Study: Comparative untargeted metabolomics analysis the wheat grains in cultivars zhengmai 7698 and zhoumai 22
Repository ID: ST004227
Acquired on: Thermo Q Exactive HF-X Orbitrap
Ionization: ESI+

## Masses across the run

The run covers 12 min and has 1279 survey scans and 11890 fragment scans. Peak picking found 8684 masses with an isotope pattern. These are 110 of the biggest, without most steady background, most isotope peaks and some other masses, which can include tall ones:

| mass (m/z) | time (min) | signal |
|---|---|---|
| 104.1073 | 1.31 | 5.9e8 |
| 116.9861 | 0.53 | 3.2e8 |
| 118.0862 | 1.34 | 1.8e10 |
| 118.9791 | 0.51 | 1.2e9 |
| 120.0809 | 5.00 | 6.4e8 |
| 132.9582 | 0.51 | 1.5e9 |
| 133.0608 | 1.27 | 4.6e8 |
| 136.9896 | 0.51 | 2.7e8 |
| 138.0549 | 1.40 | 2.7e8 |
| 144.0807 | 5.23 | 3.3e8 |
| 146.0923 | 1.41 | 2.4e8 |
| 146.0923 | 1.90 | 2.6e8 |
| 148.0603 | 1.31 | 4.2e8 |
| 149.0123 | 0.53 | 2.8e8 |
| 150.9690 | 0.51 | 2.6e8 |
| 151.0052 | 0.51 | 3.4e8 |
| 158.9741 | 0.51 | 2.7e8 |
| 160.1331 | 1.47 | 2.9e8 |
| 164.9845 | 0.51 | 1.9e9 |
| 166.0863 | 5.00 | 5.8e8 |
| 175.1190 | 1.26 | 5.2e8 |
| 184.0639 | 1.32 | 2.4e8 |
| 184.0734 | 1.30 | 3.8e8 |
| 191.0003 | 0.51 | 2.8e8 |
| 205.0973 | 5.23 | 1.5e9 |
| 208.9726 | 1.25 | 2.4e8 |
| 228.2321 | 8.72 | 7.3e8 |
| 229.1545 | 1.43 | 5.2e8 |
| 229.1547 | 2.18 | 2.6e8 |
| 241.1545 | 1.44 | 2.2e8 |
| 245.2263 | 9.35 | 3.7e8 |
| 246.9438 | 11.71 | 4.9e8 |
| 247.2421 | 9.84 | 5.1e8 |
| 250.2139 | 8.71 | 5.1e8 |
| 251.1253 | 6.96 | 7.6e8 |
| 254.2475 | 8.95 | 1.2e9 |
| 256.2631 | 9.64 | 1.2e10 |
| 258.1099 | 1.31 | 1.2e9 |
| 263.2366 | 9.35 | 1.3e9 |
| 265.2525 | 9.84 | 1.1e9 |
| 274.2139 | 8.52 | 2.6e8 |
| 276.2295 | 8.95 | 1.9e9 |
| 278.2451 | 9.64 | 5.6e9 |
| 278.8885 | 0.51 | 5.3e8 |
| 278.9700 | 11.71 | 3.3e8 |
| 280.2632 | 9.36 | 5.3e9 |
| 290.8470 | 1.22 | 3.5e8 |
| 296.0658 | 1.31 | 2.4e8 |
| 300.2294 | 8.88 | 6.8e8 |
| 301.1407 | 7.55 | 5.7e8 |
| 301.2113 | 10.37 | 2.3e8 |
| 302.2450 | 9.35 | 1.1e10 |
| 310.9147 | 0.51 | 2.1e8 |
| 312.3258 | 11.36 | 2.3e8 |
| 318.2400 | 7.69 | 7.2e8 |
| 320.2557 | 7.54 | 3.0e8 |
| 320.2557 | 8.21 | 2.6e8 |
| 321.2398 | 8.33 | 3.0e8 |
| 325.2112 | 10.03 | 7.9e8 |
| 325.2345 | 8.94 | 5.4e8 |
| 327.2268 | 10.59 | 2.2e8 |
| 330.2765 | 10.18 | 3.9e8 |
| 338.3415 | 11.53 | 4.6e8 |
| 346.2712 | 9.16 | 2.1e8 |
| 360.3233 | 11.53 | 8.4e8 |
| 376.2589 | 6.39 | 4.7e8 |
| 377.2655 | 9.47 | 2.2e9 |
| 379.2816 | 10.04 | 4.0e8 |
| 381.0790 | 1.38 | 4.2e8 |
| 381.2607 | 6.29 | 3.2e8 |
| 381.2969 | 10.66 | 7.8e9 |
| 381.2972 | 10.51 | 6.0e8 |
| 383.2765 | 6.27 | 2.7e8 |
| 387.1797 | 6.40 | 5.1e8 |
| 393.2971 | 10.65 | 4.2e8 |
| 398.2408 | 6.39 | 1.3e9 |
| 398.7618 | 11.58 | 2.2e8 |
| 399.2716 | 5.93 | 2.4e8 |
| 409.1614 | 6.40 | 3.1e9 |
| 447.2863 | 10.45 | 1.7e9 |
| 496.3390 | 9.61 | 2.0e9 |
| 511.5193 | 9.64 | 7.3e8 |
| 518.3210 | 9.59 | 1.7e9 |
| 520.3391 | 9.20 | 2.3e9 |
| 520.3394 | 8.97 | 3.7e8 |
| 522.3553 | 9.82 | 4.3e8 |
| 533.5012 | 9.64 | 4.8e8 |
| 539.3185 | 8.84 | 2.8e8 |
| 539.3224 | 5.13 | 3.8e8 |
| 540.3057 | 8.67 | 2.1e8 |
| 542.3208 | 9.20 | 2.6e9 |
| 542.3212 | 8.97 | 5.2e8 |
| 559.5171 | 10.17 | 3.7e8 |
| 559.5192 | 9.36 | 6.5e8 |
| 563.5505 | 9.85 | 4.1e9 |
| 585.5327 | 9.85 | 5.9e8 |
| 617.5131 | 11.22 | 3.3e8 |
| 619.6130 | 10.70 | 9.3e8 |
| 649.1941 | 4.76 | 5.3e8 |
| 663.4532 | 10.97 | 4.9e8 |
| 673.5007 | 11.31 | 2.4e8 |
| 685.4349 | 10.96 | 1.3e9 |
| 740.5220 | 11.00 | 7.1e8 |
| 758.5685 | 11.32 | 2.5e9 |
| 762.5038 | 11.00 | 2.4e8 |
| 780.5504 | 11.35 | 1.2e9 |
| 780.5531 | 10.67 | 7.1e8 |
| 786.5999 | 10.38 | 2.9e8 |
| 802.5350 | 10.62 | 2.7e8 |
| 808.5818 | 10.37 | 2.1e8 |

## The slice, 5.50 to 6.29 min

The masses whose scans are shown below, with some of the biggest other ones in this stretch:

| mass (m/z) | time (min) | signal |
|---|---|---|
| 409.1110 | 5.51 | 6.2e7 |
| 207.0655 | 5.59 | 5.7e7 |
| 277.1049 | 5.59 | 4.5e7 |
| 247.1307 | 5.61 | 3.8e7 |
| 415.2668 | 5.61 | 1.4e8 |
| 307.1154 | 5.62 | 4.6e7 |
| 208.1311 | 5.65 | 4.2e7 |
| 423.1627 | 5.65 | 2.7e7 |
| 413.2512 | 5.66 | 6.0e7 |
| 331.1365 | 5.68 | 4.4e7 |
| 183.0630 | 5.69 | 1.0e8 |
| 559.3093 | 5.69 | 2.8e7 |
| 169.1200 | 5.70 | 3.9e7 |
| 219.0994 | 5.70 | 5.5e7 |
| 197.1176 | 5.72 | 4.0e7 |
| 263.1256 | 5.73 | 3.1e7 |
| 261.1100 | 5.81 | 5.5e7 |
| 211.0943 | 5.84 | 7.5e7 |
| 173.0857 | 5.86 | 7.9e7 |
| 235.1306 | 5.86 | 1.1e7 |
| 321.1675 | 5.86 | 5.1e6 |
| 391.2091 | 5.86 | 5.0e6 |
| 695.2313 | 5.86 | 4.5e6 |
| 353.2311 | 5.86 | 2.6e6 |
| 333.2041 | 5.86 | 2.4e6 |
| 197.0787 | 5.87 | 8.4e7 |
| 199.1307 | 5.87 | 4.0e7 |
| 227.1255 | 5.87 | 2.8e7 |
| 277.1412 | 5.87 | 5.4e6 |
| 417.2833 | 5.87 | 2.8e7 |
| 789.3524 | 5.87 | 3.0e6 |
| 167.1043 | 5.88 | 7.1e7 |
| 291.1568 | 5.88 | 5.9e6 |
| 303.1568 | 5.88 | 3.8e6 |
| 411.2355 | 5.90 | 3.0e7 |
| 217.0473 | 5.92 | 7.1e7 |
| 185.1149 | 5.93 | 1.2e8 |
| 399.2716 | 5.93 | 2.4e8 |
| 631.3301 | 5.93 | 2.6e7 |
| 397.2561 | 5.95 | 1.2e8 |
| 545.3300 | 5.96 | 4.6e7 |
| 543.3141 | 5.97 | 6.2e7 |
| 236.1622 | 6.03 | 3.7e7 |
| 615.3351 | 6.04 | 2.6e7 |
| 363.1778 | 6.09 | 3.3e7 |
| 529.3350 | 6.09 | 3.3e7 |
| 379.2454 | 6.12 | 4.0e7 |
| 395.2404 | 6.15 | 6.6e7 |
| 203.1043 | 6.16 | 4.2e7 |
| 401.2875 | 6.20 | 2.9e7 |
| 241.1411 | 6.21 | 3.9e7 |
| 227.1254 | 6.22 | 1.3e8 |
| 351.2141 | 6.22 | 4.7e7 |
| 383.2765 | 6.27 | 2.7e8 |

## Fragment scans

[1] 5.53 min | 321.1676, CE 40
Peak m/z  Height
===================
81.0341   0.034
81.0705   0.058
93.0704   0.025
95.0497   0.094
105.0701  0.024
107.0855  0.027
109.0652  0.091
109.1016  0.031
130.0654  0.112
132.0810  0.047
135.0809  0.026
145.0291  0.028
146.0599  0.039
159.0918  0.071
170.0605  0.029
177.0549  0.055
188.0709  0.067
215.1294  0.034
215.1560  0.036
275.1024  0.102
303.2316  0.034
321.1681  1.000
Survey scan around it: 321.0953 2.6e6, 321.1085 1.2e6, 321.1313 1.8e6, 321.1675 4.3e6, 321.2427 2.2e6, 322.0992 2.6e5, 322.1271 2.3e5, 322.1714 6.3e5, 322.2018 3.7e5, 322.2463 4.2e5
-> C16H26NaO5+; most likely C16H26O5 as [M+Na]+. No structure assigned. This scan alone may not settle the call. Confidence 0.88. The spectrum may be mixed.
Peak assignments: 321.1681: precursor | 215.1294: C11H19O4+ | 145.0291: C9H5O2+ | 135.0809: C9H11O+ | 109.1016: C8H13+ | 109.0652: C7H9O+ | 107.0855: C8H11+ | 105.0701: C8H9+ | 95.0497: C6H7O+ | 93.0704: C7H9+ | 81.0705: C6H9+ | 81.0341: C5H5O+

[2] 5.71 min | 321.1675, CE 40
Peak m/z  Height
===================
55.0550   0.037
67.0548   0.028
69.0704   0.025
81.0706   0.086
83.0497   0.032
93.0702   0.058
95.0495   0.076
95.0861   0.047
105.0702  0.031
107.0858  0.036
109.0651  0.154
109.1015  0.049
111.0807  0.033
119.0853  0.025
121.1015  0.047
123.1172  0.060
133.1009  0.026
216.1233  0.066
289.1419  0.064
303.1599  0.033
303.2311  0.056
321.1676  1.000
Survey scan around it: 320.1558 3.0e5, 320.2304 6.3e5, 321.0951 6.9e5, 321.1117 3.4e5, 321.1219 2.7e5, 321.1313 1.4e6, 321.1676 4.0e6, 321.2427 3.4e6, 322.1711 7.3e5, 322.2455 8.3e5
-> C16H26NaO5+; most likely C16H26O5 as [M+Na]+. No structure assigned. Confidence 0.94.
Peak assignments: 321.1676: precursor | 289.1419: C15H22NaO4+ (CH4O lost) | 133.1009: C10H13+ | 123.1172: C9H15+ | 121.1015: C9H13+ | 119.0853: C9H11+ | 111.0807: C7H11O+ | 109.1015: C8H13+ | 109.0651: C7H9O+ | 107.0858: C8H11+ | 105.0702: C8H9+ | 95.0861: C7H11+ | 95.0495: C6H7O+ | 93.0702: C7H9+ | 83.0497: C5H7O+ | 81.0706: C6H9+ | 69.0704: C5H9+ | 67.0548: C5H7+ | 55.0550: C4H7+

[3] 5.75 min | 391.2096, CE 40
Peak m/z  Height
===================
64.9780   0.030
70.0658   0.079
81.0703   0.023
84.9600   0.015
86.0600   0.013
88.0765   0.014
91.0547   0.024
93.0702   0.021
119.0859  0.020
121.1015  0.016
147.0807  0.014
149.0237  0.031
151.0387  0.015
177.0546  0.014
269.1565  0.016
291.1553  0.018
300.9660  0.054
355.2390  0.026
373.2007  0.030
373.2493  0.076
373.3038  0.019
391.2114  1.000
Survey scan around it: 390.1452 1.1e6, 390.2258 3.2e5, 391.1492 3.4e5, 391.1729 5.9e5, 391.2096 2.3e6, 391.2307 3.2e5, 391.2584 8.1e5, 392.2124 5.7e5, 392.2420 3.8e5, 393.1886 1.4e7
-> Losses from the precursor: H2O to 373.2007. By mass alone: 121.1015 C9H13+, 119.0859 C9H11+, 93.0702 C7H9+, 91.0547 C7H7+, 88.0765 C4H10NO+, 86.0600 C4H8NO+, 81.0703 C6H9+, 70.0658 C4H8N+. Possible markers: 91.0547 (benzyl or tropylium), 70.0658 (proline immonium). No formula scored well. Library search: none. The spectrum may be mixed.

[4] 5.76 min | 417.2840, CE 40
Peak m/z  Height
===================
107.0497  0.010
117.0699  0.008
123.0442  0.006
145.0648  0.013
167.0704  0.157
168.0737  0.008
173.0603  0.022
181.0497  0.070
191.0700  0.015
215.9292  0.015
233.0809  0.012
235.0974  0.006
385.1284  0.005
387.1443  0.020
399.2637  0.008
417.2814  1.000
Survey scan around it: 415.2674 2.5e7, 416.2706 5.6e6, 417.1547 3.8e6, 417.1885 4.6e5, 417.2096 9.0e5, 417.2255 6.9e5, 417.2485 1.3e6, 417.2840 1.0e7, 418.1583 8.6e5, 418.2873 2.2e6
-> Ion formula probably C20H42NaO7+. Another ion of the same compound would help confirm this. Confidence 0.66.
Peak assignments: 417.2814: precursor | 167.0704: C9H11O3+ | 145.0648: C10H9O+ | 117.0699: C9H9+ | 107.0497: C7H7O+

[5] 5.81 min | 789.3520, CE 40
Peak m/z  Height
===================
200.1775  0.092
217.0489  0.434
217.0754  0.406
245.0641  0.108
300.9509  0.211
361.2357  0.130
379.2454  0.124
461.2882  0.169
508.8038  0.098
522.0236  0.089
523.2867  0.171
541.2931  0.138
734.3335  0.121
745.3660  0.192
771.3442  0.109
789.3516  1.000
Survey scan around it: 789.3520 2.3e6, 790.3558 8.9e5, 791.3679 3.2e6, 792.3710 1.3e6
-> Losses from the precursor: H2O to 771.3442, CO2 to 745.3660. No formula scored well. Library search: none.

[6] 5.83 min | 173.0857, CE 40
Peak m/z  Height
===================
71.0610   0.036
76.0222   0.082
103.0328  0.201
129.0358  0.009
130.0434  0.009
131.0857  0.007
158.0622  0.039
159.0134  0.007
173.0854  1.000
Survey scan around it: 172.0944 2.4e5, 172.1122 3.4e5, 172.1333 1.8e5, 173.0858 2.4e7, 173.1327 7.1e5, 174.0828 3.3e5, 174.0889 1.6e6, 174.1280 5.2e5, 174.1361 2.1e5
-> Likely 3-N,3-N,5-N,5-N-tetramethyl-1,2,4-thiadiazole-3,5-diamine, CN(C)c1nsc(N(C)C)n1 (C6H12N4S, [M+H]+). Confidence 0.75. Class: Organonitrogen compounds.
Candidates for C6H12N4S [M+H]+, with the chance of each: 0.75 3-N,3-N,5-N,5-N-tetramethyl-1,2,4-thiadiazole-3,5-diamine, CN(C)c1nsc(N(C)C)n1 | 0.25 something else
Peak assignments: 173.0854: precursor | 130.0434: C4H8N3S+ (C2H5N lost) | 103.0328: C3H7N2S+ (C3H6N2 lost) | 76.0222: C2H6NS+ (C4H7N3 lost) | 71.0610: C3H7N2+

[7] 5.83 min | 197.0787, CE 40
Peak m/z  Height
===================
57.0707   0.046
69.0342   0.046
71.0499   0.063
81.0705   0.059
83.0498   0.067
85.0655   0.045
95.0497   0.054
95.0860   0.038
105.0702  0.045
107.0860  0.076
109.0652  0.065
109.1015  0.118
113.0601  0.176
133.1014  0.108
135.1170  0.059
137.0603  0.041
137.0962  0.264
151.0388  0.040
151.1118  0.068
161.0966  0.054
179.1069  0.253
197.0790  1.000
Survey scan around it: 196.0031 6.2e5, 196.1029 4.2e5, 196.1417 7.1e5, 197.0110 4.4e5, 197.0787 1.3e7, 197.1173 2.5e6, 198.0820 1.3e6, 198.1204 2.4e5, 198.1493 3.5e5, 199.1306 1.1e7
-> Ion formula probably C8H14NaO4+. Confidence 0.59.
Peak assignments: 197.0790: precursor | 137.0603: C8H9O2+ | 113.0601: C6H9O2+ (C2H5NaO2 lost) | 109.0652: C7H9O+ | 105.0702: C8H9+ | 95.0860: C7H11+ | 95.0497: C6H7O+ | 85.0655: C5H9O+ | 83.0498: C5H7O+ | 81.0705: C6H9+ | 71.0499: C4H7O+ | 69.0342: C4H5O+ | 57.0707: C4H9+

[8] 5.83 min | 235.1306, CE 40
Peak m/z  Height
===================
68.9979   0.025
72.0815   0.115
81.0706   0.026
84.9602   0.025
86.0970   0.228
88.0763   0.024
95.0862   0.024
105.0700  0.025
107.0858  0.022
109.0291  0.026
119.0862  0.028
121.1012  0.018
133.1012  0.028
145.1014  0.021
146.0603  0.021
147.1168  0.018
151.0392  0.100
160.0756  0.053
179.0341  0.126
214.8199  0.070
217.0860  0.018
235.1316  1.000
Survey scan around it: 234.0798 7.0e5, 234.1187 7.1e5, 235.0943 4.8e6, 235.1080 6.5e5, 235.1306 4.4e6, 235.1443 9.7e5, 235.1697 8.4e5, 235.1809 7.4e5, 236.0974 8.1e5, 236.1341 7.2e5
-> By mass alone: 121.1012 C9H13+, 107.0858 C8H11+, 95.0862 C7H11+, 88.0763 C4H10NO+, 86.0970 C5H12N+, 81.0706 C6H9+, 72.0815 C4H10N+. Possible markers: 86.0970 (leucine or isoleucine immonium). No formula scored well. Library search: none. The spectrum may be mixed.

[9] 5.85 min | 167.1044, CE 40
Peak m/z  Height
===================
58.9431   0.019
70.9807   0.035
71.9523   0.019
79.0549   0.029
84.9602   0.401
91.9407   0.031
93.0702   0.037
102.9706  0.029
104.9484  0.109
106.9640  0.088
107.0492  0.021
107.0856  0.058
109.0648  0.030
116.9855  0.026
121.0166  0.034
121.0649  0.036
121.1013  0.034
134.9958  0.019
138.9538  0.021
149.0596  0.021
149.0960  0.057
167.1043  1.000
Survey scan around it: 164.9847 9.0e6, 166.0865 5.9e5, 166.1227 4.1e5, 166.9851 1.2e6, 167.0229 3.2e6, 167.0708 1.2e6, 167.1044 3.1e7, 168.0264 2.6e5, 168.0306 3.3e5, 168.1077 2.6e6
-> By mass alone: 93.0702 C7H9+. No formula scored well. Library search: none.

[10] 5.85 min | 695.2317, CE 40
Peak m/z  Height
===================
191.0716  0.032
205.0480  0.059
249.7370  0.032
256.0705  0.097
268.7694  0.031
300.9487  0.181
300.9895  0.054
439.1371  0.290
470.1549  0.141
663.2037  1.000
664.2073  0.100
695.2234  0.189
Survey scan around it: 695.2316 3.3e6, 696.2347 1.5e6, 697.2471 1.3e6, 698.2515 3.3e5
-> C34H40NaO14+; most likely C34H40O14 as [M+Na]+. No structure assigned. Confidence 0.80. Class: Furanoid lignans.
Peak assignments: 663.2037: C33H36NaO13+ (CH4O lost) | 470.1549: C23H27NaO9+• | 439.1371: C22H24NaO8+ | 205.0480: C9H10NaO4+

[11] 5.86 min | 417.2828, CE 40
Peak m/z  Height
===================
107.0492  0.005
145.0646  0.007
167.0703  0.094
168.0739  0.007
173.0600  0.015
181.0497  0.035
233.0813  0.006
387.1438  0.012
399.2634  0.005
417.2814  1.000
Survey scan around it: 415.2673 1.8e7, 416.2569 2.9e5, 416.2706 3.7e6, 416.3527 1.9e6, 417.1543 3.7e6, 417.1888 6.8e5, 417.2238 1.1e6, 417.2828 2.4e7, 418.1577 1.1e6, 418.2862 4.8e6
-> Ion formula C20H42NaO7+; adduct and structure open. Another ion of the same compound would help confirm this. Confidence 0.93.
Peak assignments: 417.2814: precursor | 167.0703: C9H11O3+ | 145.0646: C10H9O+ | 107.0492: C7H7O+

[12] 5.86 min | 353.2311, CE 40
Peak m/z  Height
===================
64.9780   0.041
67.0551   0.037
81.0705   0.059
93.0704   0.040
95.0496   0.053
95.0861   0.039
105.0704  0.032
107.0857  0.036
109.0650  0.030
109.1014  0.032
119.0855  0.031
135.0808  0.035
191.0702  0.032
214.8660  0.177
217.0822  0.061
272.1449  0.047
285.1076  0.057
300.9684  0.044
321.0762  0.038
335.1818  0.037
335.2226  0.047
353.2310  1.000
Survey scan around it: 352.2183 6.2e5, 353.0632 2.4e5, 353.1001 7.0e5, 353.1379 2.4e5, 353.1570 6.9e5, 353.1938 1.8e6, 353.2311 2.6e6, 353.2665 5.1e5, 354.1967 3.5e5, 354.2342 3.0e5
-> By mass alone: 135.0808 C9H11O+, 119.0855 C9H11+, 109.1014 C8H13+, 109.0650 C7H9O+, 107.0857 C8H11+, 105.0704 C8H9+, 95.0861 C7H11+, 95.0496 C6H7O+, 93.0704 C7H9+, 81.0705 C6H9+, 67.0551 C5H7+. No formula scored well. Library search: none. The spectrum may be mixed.

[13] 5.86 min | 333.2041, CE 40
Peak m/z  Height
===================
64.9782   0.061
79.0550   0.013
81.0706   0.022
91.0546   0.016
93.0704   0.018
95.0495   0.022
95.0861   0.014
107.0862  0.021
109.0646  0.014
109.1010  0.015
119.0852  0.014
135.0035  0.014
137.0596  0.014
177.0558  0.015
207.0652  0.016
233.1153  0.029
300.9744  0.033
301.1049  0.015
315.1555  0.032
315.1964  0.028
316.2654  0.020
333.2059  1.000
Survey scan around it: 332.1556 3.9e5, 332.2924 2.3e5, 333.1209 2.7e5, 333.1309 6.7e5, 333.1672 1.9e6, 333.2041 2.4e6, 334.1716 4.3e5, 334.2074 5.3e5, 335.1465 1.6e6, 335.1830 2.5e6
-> Ion formula C18H30NaO4+; adduct and structure open. This scan alone may not settle the call. The spectrum may be mixed.

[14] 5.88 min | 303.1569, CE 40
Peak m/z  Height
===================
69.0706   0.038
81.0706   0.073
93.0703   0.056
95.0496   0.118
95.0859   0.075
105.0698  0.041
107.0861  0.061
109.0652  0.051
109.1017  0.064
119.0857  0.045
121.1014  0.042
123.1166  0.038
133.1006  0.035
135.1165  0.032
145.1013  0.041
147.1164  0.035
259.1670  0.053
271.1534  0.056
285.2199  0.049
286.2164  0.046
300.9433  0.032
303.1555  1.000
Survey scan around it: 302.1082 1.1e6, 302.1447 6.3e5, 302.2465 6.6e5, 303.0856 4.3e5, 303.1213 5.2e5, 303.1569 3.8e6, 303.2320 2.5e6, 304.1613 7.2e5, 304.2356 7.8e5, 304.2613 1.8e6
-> Losses from the precursor: CO2 to 259.1670. By mass alone: 145.1013 C11H13+, 135.1165 C10H15+, 123.1166 C9H15+, 121.1014 C9H13+, 119.0857 C9H11+, 109.1017 C8H13+, 109.0652 C7H9O+, 107.0861 C8H11+, 105.0698 C8H9+, 95.0859 C7H11+, 95.0496 C6H7O+, 93.0703 C7H9+, 81.0706 C6H9+, 69.0706 C5H9+. Ranked ion formulas (unconfirmed): C16H24NaO4+ 0.26. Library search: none. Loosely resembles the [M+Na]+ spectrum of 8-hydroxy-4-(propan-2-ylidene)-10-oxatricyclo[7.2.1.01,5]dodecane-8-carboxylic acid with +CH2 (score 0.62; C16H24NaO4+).

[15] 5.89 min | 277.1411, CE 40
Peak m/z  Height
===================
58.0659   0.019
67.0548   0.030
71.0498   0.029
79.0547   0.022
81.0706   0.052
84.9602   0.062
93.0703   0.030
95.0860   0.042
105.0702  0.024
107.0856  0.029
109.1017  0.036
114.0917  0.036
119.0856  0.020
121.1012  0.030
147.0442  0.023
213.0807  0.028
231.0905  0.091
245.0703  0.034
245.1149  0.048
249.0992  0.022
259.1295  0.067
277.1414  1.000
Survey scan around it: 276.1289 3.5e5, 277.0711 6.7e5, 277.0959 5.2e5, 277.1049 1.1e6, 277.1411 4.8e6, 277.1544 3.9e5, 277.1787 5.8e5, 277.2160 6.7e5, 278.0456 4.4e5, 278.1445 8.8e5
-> C14H22NaO4+; most likely C14H22O4 as [M+Na]+. No structure assigned. This scan alone may not settle the call. Confidence 0.87.
Peak assignments: 277.1414: precursor | 245.1149: C13H18NaO3+ (CH4O lost) | 147.0442: C9H7O2+ | 121.1012: C9H13+ | 119.0856: C9H11+ | 109.1017: C8H13+ | 107.0856: C8H11+ | 105.0702: C8H9+ | 95.0860: C7H11+ | 93.0703: C7H9+ | 81.0706: C6H9+ | 79.0547: C6H7+ | 71.0498: C4H7O+ | 67.0548: C5H7+

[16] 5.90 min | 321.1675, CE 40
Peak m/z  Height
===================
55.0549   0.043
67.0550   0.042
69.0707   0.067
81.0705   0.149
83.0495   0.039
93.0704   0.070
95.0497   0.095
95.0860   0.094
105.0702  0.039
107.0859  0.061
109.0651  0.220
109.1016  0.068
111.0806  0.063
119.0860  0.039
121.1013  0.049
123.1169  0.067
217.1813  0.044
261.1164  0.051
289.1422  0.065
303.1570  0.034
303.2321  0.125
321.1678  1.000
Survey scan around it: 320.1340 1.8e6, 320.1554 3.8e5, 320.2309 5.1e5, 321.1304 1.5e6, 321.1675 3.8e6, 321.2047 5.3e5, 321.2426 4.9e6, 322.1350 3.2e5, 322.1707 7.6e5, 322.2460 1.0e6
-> C16H26NaO5+; most likely C16H26O5 as [M+Na]+. No structure assigned. Confidence 0.95.
Peak assignments: 321.1678: precursor | 303.1570: C16H24NaO4+ (H2O lost) | 289.1422: C15H22NaO4+ (CH4O lost) | 217.1813: C12H25O3+ | 123.1169: C9H15+ | 121.1013: C9H13+ | 119.0860: C9H11+ | 111.0806: C7H11O+ | 109.1016: C8H13+ | 109.0651: C7H9O+ | 107.0859: C8H11+ | 105.0702: C8H9+ | 95.0860: C7H11+ | 95.0497: C6H7O+ | 93.0704: C7H9+ | 83.0495: C5H7O+ | 81.0705: C6H9+ | 69.0707: C5H9+ | 67.0550: C5H7+ | 55.0549: C4H7+

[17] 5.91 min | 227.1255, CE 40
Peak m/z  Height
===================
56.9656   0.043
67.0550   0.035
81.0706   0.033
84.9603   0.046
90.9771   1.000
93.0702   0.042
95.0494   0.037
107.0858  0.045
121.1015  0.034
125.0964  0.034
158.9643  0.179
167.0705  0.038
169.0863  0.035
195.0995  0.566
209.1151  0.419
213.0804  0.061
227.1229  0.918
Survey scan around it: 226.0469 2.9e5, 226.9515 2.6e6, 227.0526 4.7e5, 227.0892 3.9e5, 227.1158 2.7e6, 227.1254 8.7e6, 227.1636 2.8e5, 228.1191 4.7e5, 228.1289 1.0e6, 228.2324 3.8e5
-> Losses from the precursor: H2O to 209.1151, CH4O to 195.0995. No formula scored well. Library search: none.

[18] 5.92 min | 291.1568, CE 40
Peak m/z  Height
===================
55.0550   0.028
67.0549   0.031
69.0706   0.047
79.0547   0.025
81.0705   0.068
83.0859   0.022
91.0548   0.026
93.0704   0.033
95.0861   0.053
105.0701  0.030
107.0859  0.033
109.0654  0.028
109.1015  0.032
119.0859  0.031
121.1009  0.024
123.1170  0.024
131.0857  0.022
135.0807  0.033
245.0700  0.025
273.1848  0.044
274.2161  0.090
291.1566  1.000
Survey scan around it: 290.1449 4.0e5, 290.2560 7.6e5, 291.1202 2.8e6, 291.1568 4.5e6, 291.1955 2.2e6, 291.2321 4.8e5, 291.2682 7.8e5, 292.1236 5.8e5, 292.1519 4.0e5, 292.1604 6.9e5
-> C15H24NaO4+; most likely C15H24O4 as [M+Na]+. No structure assigned. Confidence 0.92. The spectrum may be mixed.
Peak assignments: 291.1566: precursor | 135.0807: C9H11O+ | 131.0857: C10H11+ | 123.1170: C9H15+ | 121.1009: C9H13+ | 119.0859: C9H11+ | 109.1015: C8H13+ | 109.0654: C7H9O+ | 107.0859: C8H11+ | 105.0701: C8H9+ | 95.0861: C7H11+ | 93.0704: C7H9+ | 91.0548: C7H7+ | 83.0859: C6H11+ | 81.0705: C6H9+ | 79.0547: C6H7+ | 69.0706: C5H9+ | 67.0549: C5H7+ | 55.0550: C4H7+

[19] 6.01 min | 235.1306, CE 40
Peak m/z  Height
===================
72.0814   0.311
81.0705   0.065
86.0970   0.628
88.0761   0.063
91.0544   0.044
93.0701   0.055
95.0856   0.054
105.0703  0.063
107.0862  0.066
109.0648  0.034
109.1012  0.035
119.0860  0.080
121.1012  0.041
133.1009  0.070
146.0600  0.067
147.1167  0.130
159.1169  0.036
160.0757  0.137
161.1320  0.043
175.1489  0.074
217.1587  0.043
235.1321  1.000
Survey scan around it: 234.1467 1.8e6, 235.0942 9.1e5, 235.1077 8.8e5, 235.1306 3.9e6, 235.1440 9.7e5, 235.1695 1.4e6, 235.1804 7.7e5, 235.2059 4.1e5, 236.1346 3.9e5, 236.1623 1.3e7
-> By mass alone: 133.1009 C10H13+, 121.1012 C9H13+, 109.1012 C8H13+, 107.0862 C8H11+, 95.0856 C7H11+, 93.0701 C7H9+, 88.0761 C4H10NO+, 86.0970 C5H12N+, 81.0705 C6H9+, 72.0814 C4H10N+. Possible markers: 86.0970 (leucine or isoleucine immonium). No formula scored well. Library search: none. The spectrum may be mixed.

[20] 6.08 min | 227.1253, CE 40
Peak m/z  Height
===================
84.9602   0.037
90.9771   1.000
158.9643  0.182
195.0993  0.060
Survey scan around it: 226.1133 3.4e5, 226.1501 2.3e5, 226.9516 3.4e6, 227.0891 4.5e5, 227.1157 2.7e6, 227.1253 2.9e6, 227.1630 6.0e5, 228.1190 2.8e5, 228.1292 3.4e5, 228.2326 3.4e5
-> Ion formula probably C10H20NaO4+. This scan alone may not settle the call. Much of the strong signal is not assigned to this ion. The spectrum may be mixed.

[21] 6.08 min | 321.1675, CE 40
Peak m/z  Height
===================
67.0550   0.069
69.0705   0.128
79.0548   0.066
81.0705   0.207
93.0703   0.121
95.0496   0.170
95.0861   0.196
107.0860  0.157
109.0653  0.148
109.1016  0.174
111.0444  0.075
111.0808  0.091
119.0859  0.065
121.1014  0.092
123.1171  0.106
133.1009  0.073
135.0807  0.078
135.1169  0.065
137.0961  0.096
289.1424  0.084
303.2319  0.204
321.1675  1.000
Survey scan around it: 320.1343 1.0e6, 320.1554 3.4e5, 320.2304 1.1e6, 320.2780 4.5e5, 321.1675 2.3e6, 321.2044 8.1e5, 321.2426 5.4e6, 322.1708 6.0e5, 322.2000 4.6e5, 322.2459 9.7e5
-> C16H26NaO5+; most likely C16H26O5 as [M+Na]+. No structure assigned. Confidence 0.95.
Peak assignments: 321.1675: precursor | 289.1424: C15H22NaO4+ (CH4O lost) | 137.0961: C9H13O+ | 135.1169: C10H15+ | 135.0807: C9H11O+ | 133.1009: C10H13+ | 123.1171: C9H15+ | 121.1014: C9H13+ | 119.0859: C9H11+ | 111.0808: C7H11O+ | 111.0444: C6H7O2+ | 109.1016: C8H13+ | 109.0653: C7H9O+ | 107.0860: C8H11+ | 95.0861: C7H11+ | 95.0496: C6H7O+ | 93.0703: C7H9+ | 81.0705: C6H9+ | 79.0548: C6H7+ | 69.0705: C5H9+ | 67.0550: C5H7+

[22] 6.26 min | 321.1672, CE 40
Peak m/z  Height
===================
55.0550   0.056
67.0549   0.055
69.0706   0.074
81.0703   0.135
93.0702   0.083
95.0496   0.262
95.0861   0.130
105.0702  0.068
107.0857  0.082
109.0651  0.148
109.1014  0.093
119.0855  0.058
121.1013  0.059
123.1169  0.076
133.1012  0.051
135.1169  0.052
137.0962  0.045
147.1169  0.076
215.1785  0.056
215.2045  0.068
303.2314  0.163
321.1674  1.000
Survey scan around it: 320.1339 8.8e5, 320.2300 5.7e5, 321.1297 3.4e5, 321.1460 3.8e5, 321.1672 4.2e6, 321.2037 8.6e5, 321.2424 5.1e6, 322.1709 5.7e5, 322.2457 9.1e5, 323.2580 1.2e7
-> C16H26NaO5+; most likely C16H26O5 as [M+Na]+. No structure assigned. Confidence 0.94.
Peak assignments: 321.1674: precursor | 147.1169: C11H15+ | 137.0962: C9H13O+ | 135.1169: C10H15+ | 133.1012: C10H13+ | 123.1169: C9H15+ | 121.1013: C9H13+ | 119.0855: C9H11+ | 109.1014: C8H13+ | 109.0651: C7H9O+ | 107.0857: C8H11+ | 105.0702: C8H9+ | 95.0861: C7H11+ | 95.0496: C6H7O+ | 93.0702: C7H9+ | 81.0703: C6H9+ | 69.0706: C5H9+ | 67.0549: C5H7+ | 55.0550: C4H7+

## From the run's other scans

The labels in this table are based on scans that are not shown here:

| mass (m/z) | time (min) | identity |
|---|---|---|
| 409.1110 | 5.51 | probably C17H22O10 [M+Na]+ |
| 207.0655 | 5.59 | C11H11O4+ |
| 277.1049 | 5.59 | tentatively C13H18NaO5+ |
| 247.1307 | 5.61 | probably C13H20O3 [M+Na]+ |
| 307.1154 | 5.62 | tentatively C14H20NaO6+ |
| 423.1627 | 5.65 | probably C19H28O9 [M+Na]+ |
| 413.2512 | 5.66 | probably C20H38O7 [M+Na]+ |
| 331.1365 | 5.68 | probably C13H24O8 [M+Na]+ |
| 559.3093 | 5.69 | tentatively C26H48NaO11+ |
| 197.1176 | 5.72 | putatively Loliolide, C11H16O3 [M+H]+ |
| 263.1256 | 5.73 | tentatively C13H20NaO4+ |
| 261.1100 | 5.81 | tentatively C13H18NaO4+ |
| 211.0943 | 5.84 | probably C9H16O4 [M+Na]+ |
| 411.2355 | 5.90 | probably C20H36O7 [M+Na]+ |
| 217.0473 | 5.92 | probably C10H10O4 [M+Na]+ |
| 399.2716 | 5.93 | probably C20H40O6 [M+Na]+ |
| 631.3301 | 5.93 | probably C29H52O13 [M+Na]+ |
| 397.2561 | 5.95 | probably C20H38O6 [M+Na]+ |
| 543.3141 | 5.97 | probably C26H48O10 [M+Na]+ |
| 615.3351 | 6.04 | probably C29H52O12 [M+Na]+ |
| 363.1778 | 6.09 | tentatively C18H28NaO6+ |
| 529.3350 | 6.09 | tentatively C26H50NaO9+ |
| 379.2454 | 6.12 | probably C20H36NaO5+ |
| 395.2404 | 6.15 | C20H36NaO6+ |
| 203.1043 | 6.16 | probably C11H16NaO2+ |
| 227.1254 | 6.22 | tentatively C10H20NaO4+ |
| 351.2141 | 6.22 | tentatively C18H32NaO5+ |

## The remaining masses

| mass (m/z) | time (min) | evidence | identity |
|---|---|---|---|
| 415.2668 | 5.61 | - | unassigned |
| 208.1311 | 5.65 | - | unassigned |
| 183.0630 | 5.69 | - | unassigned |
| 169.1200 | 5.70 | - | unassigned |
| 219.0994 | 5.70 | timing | probably [M+Na]+ of the molecule that gives 197.1176 (putatively Loliolide) |
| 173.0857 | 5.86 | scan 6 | likely 3-N,3-N,5-N,5-N-tetramethyl-1,2,4-thiadiazole-3,5-diamine, C6H12N4S [M+H]+ |
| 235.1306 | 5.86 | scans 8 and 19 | unassigned |
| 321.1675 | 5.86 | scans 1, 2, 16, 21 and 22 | probably C16H26O5 [M+Na]+ (the spectrum may be mixed) |
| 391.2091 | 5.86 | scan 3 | unassigned |
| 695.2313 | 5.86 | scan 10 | probably C34H40O14 [M+Na]+ |
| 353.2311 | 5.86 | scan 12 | unassigned |
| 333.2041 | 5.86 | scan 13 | probably C18H30NaO4+ (the spectrum may be mixed) |
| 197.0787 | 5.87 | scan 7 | tentatively C8H14NaO4+ |
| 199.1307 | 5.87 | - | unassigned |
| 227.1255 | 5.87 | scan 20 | tentatively C10H20NaO4+ (the spectrum may be mixed) |
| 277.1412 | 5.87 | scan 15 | probably C14H22O4 [M+Na]+ |
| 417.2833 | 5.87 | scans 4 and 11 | tentatively C20H42NaO7+ |
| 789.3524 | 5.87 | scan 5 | unassigned |
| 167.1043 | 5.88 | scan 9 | unassigned |
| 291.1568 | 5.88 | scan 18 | probably C15H24O4 [M+Na]+ (the spectrum may be mixed) |
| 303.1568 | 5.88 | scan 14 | unassigned |
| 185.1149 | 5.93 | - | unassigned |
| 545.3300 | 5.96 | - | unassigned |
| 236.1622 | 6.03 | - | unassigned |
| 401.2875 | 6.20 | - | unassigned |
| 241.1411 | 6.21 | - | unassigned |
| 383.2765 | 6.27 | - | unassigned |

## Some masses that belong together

- At 5.72 min, 2 masses probably come from one molecule, putatively Loliolide (C11H16O3): 197.1176 [M+H]+ and 219.0994 [M+Na]+.